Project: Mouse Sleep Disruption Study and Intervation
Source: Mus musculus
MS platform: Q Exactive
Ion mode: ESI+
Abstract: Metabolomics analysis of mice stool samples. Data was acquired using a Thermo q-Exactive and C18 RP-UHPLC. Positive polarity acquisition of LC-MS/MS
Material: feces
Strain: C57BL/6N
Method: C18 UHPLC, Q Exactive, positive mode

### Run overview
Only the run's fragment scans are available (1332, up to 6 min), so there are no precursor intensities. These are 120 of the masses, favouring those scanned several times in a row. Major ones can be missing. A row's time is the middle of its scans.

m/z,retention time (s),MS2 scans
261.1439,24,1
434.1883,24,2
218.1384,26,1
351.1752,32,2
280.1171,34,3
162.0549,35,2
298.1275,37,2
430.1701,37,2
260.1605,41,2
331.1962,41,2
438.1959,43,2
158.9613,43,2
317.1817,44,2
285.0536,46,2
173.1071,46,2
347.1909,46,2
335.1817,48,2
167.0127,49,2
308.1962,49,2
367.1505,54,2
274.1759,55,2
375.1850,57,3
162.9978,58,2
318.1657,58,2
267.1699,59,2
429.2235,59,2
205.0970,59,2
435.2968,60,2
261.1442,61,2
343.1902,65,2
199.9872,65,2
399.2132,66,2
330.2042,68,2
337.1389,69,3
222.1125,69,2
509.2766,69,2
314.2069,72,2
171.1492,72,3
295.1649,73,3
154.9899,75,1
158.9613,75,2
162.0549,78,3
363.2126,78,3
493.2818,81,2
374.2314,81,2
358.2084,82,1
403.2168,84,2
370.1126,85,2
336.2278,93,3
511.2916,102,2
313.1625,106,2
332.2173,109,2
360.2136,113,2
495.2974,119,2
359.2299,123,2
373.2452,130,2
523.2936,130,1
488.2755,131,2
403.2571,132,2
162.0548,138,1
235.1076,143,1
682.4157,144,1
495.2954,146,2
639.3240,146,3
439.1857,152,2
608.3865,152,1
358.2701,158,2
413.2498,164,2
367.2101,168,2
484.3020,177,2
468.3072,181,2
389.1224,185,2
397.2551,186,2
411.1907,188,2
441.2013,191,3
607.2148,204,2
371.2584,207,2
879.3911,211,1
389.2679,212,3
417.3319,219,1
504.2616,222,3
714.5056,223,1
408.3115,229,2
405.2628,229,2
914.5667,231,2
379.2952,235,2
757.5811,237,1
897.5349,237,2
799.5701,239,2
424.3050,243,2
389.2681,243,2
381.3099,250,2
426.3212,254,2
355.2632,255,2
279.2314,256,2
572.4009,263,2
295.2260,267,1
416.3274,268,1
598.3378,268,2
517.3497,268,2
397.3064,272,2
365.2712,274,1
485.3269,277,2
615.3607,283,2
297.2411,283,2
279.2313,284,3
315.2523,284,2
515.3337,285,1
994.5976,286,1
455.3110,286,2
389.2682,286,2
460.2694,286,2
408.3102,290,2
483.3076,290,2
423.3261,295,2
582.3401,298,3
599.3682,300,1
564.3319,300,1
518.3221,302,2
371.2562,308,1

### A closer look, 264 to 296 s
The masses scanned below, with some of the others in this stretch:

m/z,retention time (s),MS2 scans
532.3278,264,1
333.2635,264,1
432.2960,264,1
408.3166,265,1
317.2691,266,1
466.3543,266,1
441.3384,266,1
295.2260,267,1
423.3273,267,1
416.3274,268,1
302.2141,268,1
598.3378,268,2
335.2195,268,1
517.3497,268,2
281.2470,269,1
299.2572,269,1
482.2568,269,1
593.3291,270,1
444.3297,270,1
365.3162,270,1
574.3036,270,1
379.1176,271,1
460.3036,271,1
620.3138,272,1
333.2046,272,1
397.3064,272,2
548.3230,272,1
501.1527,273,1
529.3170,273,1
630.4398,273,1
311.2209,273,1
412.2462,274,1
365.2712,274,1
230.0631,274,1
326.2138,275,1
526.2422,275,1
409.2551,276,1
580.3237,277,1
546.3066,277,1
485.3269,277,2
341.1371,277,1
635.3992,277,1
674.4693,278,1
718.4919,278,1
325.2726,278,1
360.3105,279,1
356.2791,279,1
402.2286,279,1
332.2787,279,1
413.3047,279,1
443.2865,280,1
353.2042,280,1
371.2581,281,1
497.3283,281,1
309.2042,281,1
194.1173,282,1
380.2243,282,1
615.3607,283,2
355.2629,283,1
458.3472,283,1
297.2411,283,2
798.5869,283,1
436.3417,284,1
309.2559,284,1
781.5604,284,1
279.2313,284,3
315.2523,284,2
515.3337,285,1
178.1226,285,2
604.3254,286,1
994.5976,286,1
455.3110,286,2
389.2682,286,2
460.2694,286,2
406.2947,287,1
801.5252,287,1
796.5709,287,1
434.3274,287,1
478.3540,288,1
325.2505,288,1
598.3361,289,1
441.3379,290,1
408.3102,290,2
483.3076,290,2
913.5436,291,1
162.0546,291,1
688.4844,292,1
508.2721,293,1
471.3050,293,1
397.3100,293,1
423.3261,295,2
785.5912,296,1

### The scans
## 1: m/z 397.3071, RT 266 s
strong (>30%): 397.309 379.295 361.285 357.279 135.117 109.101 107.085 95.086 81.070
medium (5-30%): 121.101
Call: Precursor loses 2 H2O to 361.285. Low-mass fragments fit 135.117 C10H15+, 121.101 C9H13+, 109.101 C8H13+, 107.085 C8H11+, 95.086 C7H11+, 81.070 C6H9+. Candidate ion formulas, none certain: C22H41N2O4+ 0.11. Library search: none.

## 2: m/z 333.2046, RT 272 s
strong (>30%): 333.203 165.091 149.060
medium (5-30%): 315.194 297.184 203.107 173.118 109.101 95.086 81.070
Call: Composition C20H29O4+; not identified further. Estimated probability 0.97.
Fragment ions: m/z 81.070 C6H9+; m/z 95.086 C7H11+; m/z 109.101 C8H13+; m/z 149.060 C9H9O2+; m/z 165.091 C10H13O2+; m/z 173.118 C9H17O3+; m/z 203.107 C13H15O2+; m/z 297.184 C20H25O2+ (loss of 2 H2O); m/z 315.194 C20H27O3+ (loss of H2O); m/z 333.203 C20H29O4+ precursor

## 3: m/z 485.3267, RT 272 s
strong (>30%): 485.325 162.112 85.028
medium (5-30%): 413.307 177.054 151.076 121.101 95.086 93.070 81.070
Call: Composition C30H45O5+; not identified further. This scan alone may not settle the call. Estimated probability 0.91.
Fragment ions: m/z 81.070 C6H9+; m/z 85.028 C4H5O2+; m/z 93.070 C7H9+; m/z 95.086 C7H11+; m/z 121.101 C9H13+; m/z 151.076 C9H11O2+; m/z 177.054 C10H9O3+; m/z 413.307 C27H41O3+ (loss of C3H4O2); m/z 485.325 C30H45O5+ precursor

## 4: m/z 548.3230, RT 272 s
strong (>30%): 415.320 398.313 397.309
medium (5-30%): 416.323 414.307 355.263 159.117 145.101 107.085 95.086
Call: C27H50NO8S+; most likely C27H46O8S as [M+NH4]+. No structure assigned.

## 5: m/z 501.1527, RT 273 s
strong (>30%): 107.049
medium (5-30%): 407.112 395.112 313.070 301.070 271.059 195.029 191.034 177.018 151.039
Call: C29H25O8+; most likely C29H24O8 as [M+H]+. No structure assigned. Estimated probability 0.97. Likely class: Diarylheptanoids.
Structure candidates for C29H24O8 [M+H]+, most likely first: gericudranin D, O=C1c2c(O)c(Cc3ccc(O)cc3)c(O)c(Cc3ccc(O)cc3)c2OC(c2ccc(O)cc2)C1O: 0.13; not listed: 0.87
Fragment ions: m/z 107.049 C7H7O+; m/z 151.039 C8H7O3+; m/z 177.018 C9H5O4+; m/z 191.034 C10H7O4+; m/z 195.029 C9H7O5+; m/z 271.059 C15H11O5+; m/z 301.070 C16H13O6+; m/z 313.070 C17H13O6+; m/z 395.112 C22H19O7+; m/z 407.112 C23H19O7+ (loss of C6H6O)

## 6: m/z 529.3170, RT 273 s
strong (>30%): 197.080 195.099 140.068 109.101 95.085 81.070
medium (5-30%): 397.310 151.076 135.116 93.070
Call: Low-mass fragments fit 135.116 C10H15+, 109.101 C8H13+, 95.085 C7H11+, 93.070 C7H9+, 81.070 C6H9+. Formula: undetermined. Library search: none.

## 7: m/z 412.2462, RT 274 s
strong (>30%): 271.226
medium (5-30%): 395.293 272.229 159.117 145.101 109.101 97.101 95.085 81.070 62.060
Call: LPE 13:0, C18H38NO7P, [M+H]+; lysophosphatidylethanolamine by its class-specific fragments.
Fragment ions: m/z 62.060 C2H8NO+; m/z 81.070 C6H9+; m/z 95.085 C7H11+; m/z 97.101 C7H13+; m/z 109.101 C8H13+; m/z 145.101 C11H13+; m/z 159.117 C12H15+; m/z 271.226 C16H31O3+

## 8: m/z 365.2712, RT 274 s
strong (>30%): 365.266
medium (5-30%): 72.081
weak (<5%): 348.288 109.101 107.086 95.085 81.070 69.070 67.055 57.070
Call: Low-mass fragments fit 109.101 C8H13+, 107.086 C8H11+, 95.085 C7H11+, 81.070 C6H9+, 72.081 C4H10N+, 69.070 C5H9+, 67.055 C5H7+, 57.070 C4H9+. Formula: undetermined. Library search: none.

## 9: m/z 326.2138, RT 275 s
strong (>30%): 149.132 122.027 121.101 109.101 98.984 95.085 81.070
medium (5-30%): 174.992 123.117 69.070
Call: Tentatively S-farnesylcysteine, CC(C)=CCCC(C)=CCCC(C)=CCSCC(N)C(=O)O (C18H31NO2S, [M+H]+). Estimated probability 0.70.
Structure candidates for C18H31NO2S [M+H]+, most likely first: S-farnesylcysteine, CC(C)=CCCC(C)=CCCC(C)=CCSCC(N)C(=O)O: 0.70; CC(C)=CCCC(C)=CCCC(C)=CCNC(CS)C(=O)O: 0.08; not listed: 0.22
Fragment ions: m/z 69.070 C5H9+; m/z 81.070 C6H9+; m/z 95.085 C7H11+; m/z 109.101 C8H13+; m/z 121.101 C9H13+; m/z 122.027 C3H8NO2S+; m/z 123.117 C9H15+; m/z 149.132 C11H17+

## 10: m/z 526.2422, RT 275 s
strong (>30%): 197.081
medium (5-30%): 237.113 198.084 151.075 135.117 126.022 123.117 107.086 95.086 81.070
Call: Low-mass fragments fit 135.117 C10H15+, 123.117 C9H15+, 107.086 C8H11+, 95.086 C7H11+, 81.070 C6H9+. Formula: undetermined. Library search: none.

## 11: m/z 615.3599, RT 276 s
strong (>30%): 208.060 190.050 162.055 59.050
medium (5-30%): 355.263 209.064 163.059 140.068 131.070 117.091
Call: Tentative composition C34H51N2O8+. Estimated probability 0.65.
Fragment ions: m/z 59.050 C3H7O+; m/z 117.091 C6H13O2+; m/z 131.070 C6H11O3+; m/z 162.055 C9H8NO2+; m/z 190.050 C10H8NO3+; m/z 208.060 C10H10NO4+; m/z 355.263 C24H35O2+

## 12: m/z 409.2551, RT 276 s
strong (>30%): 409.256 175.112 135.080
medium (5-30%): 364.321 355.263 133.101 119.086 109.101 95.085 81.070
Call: Low-mass fragments fit 133.101 C10H13+, 119.086 C9H11+, 109.101 C8H13+, 95.085 C7H11+, 81.070 C6H9+. Formula: undetermined. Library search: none.

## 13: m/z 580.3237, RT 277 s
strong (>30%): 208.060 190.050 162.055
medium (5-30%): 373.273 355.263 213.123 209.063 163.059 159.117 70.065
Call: Low-mass fragments fit 159.117 C12H15+, 70.065 C4H8N+. Formula: undetermined. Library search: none.

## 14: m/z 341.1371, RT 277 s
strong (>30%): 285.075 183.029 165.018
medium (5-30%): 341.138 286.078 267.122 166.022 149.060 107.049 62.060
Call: [M+H]+ of C20H20O5; probably 6-Prenylnaringenin, CC(C)=CCc1c(O)cc2c(c1O)C(=O)CC(c1ccc(O)cc1)O2 or a near isomer. Estimated probability 0.86.
Fragment ions: m/z 107.049 C7H7O+; m/z 149.060 C9H9O2+; m/z 165.018 C8H5O4+; m/z 183.029 C8H7O5+; m/z 285.075 C16H13O5+ (loss of C4H8); m/z 341.138 C20H21O5+ precursor

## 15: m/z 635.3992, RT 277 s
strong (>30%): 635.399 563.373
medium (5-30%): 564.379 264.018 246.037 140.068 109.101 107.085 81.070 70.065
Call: Low-mass fragments fit 109.101 C8H13+, 107.085 C8H11+, 81.070 C6H9+, 70.065 C4H8N+. Formula: undetermined. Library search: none.

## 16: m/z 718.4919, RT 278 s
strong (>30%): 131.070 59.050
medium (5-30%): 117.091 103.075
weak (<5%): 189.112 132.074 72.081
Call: Low-mass fragments fit 59.050 C3H7O+. Candidate ion formulas, none certain: C41H68NO9+ 0.09. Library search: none.

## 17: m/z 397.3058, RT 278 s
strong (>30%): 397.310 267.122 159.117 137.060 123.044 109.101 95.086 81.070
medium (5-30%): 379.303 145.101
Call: Tentative composition C27H41O2+. Estimated probability 0.76.
Fragment ions: m/z 81.070 C6H9+; m/z 95.086 C7H11+; m/z 109.101 C8H13+; m/z 123.044 C7H7O2+; m/z 137.060 C8H9O2+; m/z 145.101 C11H13+; m/z 159.117 C12H15+; m/z 397.310 C27H41O2+ precursor

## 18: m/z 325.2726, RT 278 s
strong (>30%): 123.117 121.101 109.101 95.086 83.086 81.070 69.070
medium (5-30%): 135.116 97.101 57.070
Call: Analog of FA 16:1; mass difference +70.0419, +C4H6O. Formula C20H36O3, [M+H]+. The link is tentative.
Fragment ions: m/z 57.070 C4H9+; m/z 69.070 C5H9+; m/z 81.070 C6H9+; m/z 83.086 C6H11+; m/z 95.086 C7H11+; m/z 97.101 C7H13+; m/z 109.101 C8H13+; m/z 121.101 C9H13+; m/z 123.117 C9H15+; m/z 135.116 C10H15+

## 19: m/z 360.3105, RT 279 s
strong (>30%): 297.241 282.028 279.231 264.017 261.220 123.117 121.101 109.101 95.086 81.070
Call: C20H42NO4+; most likely C20H38O4 as [M+NH4]+. No structure assigned. Estimated probability 0.87.
Fragment ions: m/z 81.070 C6H9+; m/z 95.086 C7H11+; m/z 109.101 C8H13+; m/z 121.101 C9H13+; m/z 123.117 C9H15+; m/z 261.220 C18H29O+; m/z 279.231 C18H31O2+; m/z 297.241 C18H33O3+

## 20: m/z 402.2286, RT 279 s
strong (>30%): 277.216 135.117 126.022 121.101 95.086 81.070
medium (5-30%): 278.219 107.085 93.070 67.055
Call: Tentatively the lipid FA 18:3;O amide of taurine (C20H35NO5S, [M+H]+). Estimated probability 0.62.
Fragment ions: m/z 67.055 C5H7+; m/z 81.070 C6H9+; m/z 93.070 C7H9+; m/z 95.086 C7H11+; m/z 107.085 C8H11+; m/z 121.101 C9H13+; m/z 126.022 C2H8NO3S+; m/z 135.117 C10H15+; m/z 277.216 C18H29O2+

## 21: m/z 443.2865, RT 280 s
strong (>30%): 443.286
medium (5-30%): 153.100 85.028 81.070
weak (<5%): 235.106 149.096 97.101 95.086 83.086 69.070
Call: Low-mass fragments fit 97.101 C7H13+, 95.086 C7H11+, 85.028 C4H5O2+, 83.086 C6H11+, 81.070 C6H9+, 69.070 C5H9+. Formula: undetermined. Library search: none.

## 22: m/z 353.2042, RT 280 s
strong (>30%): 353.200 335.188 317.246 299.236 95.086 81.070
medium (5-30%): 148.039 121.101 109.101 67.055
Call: Low-mass fragments fit 121.101 C9H13+, 109.101 C8H13+, 95.086 C7H11+, 81.070 C6H9+, 67.055 C5H7+. Formula: undetermined. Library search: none.

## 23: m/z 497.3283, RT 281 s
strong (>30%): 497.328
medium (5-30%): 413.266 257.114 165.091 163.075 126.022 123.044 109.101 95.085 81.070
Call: Tentative composition C31H45O5+. This scan alone may not settle the call. Estimated probability 0.69.
Fragment ions: m/z 81.070 C6H9+; m/z 95.085 C7H11+; m/z 109.101 C8H13+; m/z 123.044 C7H7O2+; m/z 163.075 C10H11O2+; m/z 165.091 C10H13O2+; m/z 413.266 C26H37O4+ (loss of C5H8O); m/z 497.328 C31H45O5+ precursor

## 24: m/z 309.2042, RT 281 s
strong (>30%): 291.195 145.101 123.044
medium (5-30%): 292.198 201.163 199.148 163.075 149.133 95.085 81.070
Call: Tentative composition C18H29O4+. This scan alone may not settle the call. Estimated probability 0.78.
Fragment ions: m/z 81.070 C6H9+; m/z 95.085 C7H11+; m/z 123.044 C7H7O2+; m/z 145.101 C11H13+; m/z 149.133 C11H17+; m/z 163.075 C10H11O2+; m/z 199.148 C15H19+; m/z 201.163 C15H21+; m/z 291.195 C18H27O3+ (loss of H2O)

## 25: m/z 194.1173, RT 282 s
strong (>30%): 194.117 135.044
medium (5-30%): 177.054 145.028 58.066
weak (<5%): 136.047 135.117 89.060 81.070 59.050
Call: Composition C11H16NO2+; not identified further. Estimated probability 1.00.
Structure candidates for C11H16NO2 [M]+, most likely first: (4-carboxyphenyl)methyl-trimethylazanium, C[N+](C)(C)Cc1ccc(C(=O)O)cc1: 0.15; not listed: 0.85
Fragment ions: m/z 58.066 C3H8N+; m/z 59.050 C3H7O+; m/z 81.070 C6H9+; m/z 135.044 C8H7O2+ (loss of C3H9N); m/z 135.117 C10H15+ (loss of CHNO2); m/z 194.117 C11H16NO2+ precursor

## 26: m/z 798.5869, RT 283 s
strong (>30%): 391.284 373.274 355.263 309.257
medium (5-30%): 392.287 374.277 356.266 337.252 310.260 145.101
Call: [2M+NH4]+ of C24H38O4; probably 12-Ketolithocholic acid, CC(CCC(=O)O)C1CCC2C3CCC4CC(O)CCC4(C)C3CC(=O)C12C or a near isomer. Estimated probability 0.78. Likely class: Steroids and steroid derivatives. This ion alone may not settle the call.
Fragment ions: m/z 145.101 C11H13+; m/z 309.257 C23H33+; m/z 337.252 C24H33O+; m/z 355.263 C24H35O2+; m/z 373.274 C24H37O3+; m/z 391.284 C24H39O4+

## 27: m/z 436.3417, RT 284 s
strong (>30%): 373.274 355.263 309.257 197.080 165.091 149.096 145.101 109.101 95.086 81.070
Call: C26H46NO4+; most likely C26H42O4 as [M+NH4]+. No structure assigned. Estimated probability 0.87.
Structure candidates for C26H42O4 [M+NH4]+, most likely first: CCOC(=O)CCC(C)C1CCC2C3CCC4CC(O)CCC4(C)C3CC(=O)C12C (in silico): 0.13; COC(=O)CCC(C)C1CCC2C3CCC4CC(OC)CCC4(C)C3CC(=O)C12C: 0.06; not listed: 0.81
Fragment ions: m/z 81.070 C6H9+; m/z 95.086 C7H11+; m/z 109.101 C8H13+; m/z 145.101 C11H13+; m/z 149.096 C10H13O+; m/z 165.091 C10H13O2+; m/z 197.080 C10H13O4+; m/z 309.257 C23H33+; m/z 355.263 C24H35O2+; m/z 373.274 C24H37O3+

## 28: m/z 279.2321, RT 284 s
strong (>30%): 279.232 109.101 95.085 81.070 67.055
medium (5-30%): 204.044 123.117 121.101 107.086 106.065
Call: Composition C18H31O2+; not identified further. Estimated probability 1.00.
Fragment ions: m/z 67.055 C5H7+; m/z 81.070 C6H9+; m/z 95.085 C7H11+; m/z 107.086 C8H11+; m/z 109.101 C8H13+; m/z 121.101 C9H13+; m/z 123.117 C9H15+; m/z 279.232 C18H31O2+ precursor

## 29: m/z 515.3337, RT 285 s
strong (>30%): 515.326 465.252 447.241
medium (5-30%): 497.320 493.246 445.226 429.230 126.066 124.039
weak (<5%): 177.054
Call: Formula: undetermined. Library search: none.

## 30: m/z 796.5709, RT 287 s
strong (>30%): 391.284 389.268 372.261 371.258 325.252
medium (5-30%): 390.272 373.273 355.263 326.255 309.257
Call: Tentative composition C48H78NO8+. Estimated probability 0.61.
Structure candidates for C48H74O8 [M+NH4]+, most likely first: CC(CCC(=O)O)C1CCC2C3CCC4CC(OC(=O)CCC(C)C5CCC6C7C(O)CC8CC(O)CCC8(C)C7CC(=O)C56C)CCC4(C)C3CC(=O)C12C (in silico): 0.13; not listed: 0.87
Fragment ions: m/z 309.257 C23H33+; m/z 325.252 C23H33O+; m/z 355.263 C24H35O2+; m/z 371.258 C24H35O3+; m/z 373.273 C24H37O3+; m/z 389.268 C24H37O4+; m/z 391.284 C24H39O4+

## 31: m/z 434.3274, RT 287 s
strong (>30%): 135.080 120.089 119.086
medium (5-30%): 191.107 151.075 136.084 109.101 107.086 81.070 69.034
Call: Composition C26H44NO4+; not identified further. This scan alone may not settle the call. Estimated probability 0.98.
Fragment ions: m/z 69.034 C4H5O+; m/z 81.070 C6H9+; m/z 107.086 C8H11+; m/z 109.101 C8H13+; m/z 119.086 C9H11+; m/z 135.080 C9H11O+; m/z 151.075 C9H11O2+; m/z 191.107 C12H15O2+

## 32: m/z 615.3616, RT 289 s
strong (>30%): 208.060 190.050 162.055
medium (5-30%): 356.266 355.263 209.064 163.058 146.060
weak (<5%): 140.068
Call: Tentative composition C34H51N2O8+. Estimated probability 0.65. Likely class: Steroids and steroid derivatives.
Fragment ions: m/z 146.060 C9H8NO+; m/z 162.055 C9H8NO2+; m/z 190.050 C10H8NO3+; m/z 208.060 C10H10NO4+; m/z 355.263 C24H35O2+

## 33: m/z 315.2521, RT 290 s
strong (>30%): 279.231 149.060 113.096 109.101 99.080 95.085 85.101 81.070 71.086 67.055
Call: Composition C18H35O4+; not identified further. Estimated probability 1.00.
Fragment ions: m/z 67.055 C5H7+; m/z 71.086 C5H11+; m/z 81.070 C6H9+; m/z 85.101 C6H13+; m/z 95.085 C7H11+; m/z 99.080 C6H11O+; m/z 109.101 C8H13+; m/z 113.096 C7H13O+; m/z 279.231 C18H31O2+ (loss of 2 H2O)

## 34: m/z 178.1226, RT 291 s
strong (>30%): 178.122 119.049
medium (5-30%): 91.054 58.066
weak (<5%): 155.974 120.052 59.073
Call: Composition C11H16NO+; not identified further. Estimated probability 1.00. Likely class: Benzene and substituted derivatives.
Structure candidates for C11H16NO [M]+, most likely first: (3-formylphenyl)methyl-trimethylazanium, C[N+](C)(C)Cc1cccc(C=O)c1: 0.34; (2-formylphenyl)methyl-trimethylazanium, C[N+](C)(C)Cc1ccccc1C=O: 0.27; trimethyl(phenacyl)azanium, C[N+](C)(C)CC(=O)c1ccccc1: 0.16; (4-formylphenyl)methyl-trimethylazanium, C[N+](C)(C)Cc1ccc(C=O)cc1: 0.04; not listed: 0.19
Fragment ions: m/z 58.066 C3H8N+; m/z 91.054 C7H7+ (loss of C4H9NO); m/z 119.049 C8H7O+ (loss of C3H9N); m/z 178.122 C11H16NO+ precursor

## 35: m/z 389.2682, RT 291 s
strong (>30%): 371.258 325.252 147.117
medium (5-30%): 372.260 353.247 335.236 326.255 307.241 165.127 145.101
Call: Composition C24H37O4+; not identified further. Estimated probability 1.00. Likely class: Steroids and steroid derivatives.
Fragment ions: m/z 145.101 C11H13+; m/z 147.117 C11H15+; m/z 165.127 C11H17O+; m/z 307.241 C23H31+; m/z 325.252 C23H33O+ (loss of CH2O2 + H2O); m/z 335.236 C24H31O+ (loss of 3 H2O); m/z 353.247 C24H33O2+ (loss of 2 H2O); m/z 371.258 C24H35O3+ (loss of H2O)

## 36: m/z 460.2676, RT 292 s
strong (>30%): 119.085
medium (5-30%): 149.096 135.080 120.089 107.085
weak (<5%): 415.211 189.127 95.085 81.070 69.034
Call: Low-mass fragments fit 119.085 C9H11+, 107.085 C8H11+. Formula: undetermined. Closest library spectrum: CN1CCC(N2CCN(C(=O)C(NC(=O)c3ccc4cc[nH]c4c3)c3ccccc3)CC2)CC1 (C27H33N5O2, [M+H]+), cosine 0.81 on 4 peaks; too weak to name it.

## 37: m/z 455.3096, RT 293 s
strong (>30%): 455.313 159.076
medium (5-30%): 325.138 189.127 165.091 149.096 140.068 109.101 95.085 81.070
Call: Low-mass fragments fit 109.101 C8H13+, 95.085 C7H11+, 81.070 C6H9+. Formula: undetermined. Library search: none.

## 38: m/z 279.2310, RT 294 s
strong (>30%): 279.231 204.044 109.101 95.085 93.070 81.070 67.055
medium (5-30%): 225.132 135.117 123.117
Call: Composition C18H31O2+; not identified further. Estimated probability 1.00.
Fragment ions: m/z 67.055 C5H7+; m/z 81.070 C6H9+; m/z 93.070 C7H9+; m/z 95.085 C7H11+; m/z 109.101 C8H13+; m/z 123.117 C9H15+; m/z 135.117 C10H15+; m/z 279.231 C18H31O2+ precursor

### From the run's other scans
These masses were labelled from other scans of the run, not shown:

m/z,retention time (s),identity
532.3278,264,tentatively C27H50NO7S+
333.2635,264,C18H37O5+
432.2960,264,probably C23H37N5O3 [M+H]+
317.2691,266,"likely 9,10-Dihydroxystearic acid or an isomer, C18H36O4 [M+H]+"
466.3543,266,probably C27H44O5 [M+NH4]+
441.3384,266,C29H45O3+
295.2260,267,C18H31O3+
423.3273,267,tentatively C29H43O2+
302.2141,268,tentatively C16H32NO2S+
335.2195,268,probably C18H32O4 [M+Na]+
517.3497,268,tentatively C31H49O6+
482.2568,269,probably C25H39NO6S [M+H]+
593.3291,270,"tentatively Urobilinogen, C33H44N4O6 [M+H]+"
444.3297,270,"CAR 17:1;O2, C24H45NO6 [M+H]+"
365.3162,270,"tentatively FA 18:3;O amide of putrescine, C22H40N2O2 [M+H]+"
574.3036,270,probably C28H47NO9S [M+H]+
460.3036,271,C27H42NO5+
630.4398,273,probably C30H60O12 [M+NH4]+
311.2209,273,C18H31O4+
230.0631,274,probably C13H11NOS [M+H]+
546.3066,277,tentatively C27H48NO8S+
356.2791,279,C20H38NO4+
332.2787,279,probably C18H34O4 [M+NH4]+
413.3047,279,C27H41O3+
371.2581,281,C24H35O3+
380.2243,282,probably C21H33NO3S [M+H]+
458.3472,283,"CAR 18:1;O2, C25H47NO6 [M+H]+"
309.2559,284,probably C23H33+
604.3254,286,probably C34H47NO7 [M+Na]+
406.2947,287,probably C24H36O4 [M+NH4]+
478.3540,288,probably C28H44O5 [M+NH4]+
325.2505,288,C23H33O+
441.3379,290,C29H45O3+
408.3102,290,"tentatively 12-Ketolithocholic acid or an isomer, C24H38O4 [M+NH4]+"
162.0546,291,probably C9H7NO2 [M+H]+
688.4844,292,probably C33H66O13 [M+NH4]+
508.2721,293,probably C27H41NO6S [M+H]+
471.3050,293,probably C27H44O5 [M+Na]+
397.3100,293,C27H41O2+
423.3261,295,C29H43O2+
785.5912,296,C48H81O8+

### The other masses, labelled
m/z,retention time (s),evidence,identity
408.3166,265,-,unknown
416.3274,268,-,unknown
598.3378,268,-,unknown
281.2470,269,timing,"probably [M+H-2H2O]+ of the molecule that gives 317.2691 (likely 9,10-Dihydroxystearic acid or an isomer)"
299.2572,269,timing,"probably [M+H-H2O]+ of the molecule that gives 317.2691 (likely 9,10-Dihydroxystearic acid or an isomer)"
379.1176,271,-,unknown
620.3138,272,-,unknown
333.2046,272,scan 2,C20H29O4+
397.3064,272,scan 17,tentatively C27H41O2+
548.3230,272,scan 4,probably C27H46O8S [M+NH4]+
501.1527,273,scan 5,probably C29H24O8 [M+H]+
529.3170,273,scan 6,unknown
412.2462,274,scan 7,"LPE 13:0, C18H38NO7P [M+H]+"
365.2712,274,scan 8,unknown
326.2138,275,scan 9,"tentatively S-farnesylcysteine, C18H31NO2S [M+H]+"
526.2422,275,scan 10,unknown
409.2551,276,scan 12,unknown
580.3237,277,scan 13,unknown
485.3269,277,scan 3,probably C30H45O5+
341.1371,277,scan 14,"likely 6-Prenylnaringenin or an isomer, C20H20O5 [M+H]+"
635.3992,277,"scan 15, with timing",probably [M+Na]+ of the molecule that gives 630.4398 (C30H60O12)
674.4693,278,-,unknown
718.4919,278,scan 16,unknown
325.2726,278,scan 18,probably C20H36O3 [M+H]+
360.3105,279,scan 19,probably C20H38O4 [M+NH4]+
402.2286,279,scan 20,"tentatively FA 18:3;O amide of taurine, C20H35NO5S [M+H]+"
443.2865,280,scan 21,unknown
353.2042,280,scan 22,unknown
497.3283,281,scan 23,tentatively C31H45O5+
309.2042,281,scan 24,tentatively C18H29O4+
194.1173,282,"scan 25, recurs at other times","C11H16NO2+ (perhaps background, or a peak's tail)"
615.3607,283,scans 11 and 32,tentatively C34H51N2O8+
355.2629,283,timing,probably [M+H-2H2O]+ of the molecule that gives 798.5869 (likely 12-Ketolithocholic acid or an isomer)
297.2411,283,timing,probably [M+H-H2O]+ of the molecule that gives 332.2787 (C18H34O4)
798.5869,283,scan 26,"likely 12-Ketolithocholic acid or an isomer, C24H38O4 [2M+NH4]+"
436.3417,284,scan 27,probably C26H42O4 [M+NH4]+
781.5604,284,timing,probably [2M+H]+ of the molecule that gives 798.5869 (likely 12-Ketolithocholic acid or an isomer)
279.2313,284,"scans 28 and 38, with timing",probably [M+H-2H2O]+ of the molecule that gives 332.2787 (C18H34O4)
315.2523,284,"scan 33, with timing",probably [M+H]+ of the molecule that gives 332.2787 (C18H34O4)
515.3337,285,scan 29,unknown
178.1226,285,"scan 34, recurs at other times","C11H16NO+ (perhaps background, or a peak's tail)"
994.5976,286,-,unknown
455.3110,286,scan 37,unknown
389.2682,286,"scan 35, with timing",probably [M+H]+ of the molecule that gives 406.2947 (C24H36O4)
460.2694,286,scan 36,unknown
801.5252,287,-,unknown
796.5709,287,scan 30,tentatively C48H78NO8+
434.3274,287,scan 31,probably C26H44NO4+
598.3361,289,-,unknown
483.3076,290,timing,probably [M+Na]+ of the molecule that gives 478.3540 (C28H44O5)
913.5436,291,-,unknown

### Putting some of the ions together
- At 266 s, 3 masses probably come from one molecule, likely 9,10-Dihydroxystearic acid or an isomer (C18H36O4): 317.2691 [M+H]+, 299.2572 [M+H-H2O]+ and 281.2470 [M+H-2H2O]+.
- At 273 s, 2 masses probably come from one molecule, C30H60O12: 630.4398 [M+NH4]+ and 635.3992 [M+Na]+.
- At 279 s, 4 masses probably come from one molecule, C18H34O4: 332.2787 [M+NH4]+, 315.2523 [M+H]+, 297.2411 [M+H-H2O]+ and 279.2313 [M+H-2H2O]+.
- At 283 s, 3 masses probably come from one molecule, likely 12-Ketolithocholic acid or an isomer (C24H38O4): 798.5869 [2M+NH4]+, 355.2629 [M+H-2H2O]+ and 781.5604 [2M+H]+.
- At 287 s, 2 masses probably come from one molecule, C24H36O4: 406.2947 [M+NH4]+ and 389.2682 [M+H]+.
- At 288 s, 2 masses probably come from one molecule, C28H44O5: 478.3540 [M+NH4]+ and 483.3076 [M+Na]+.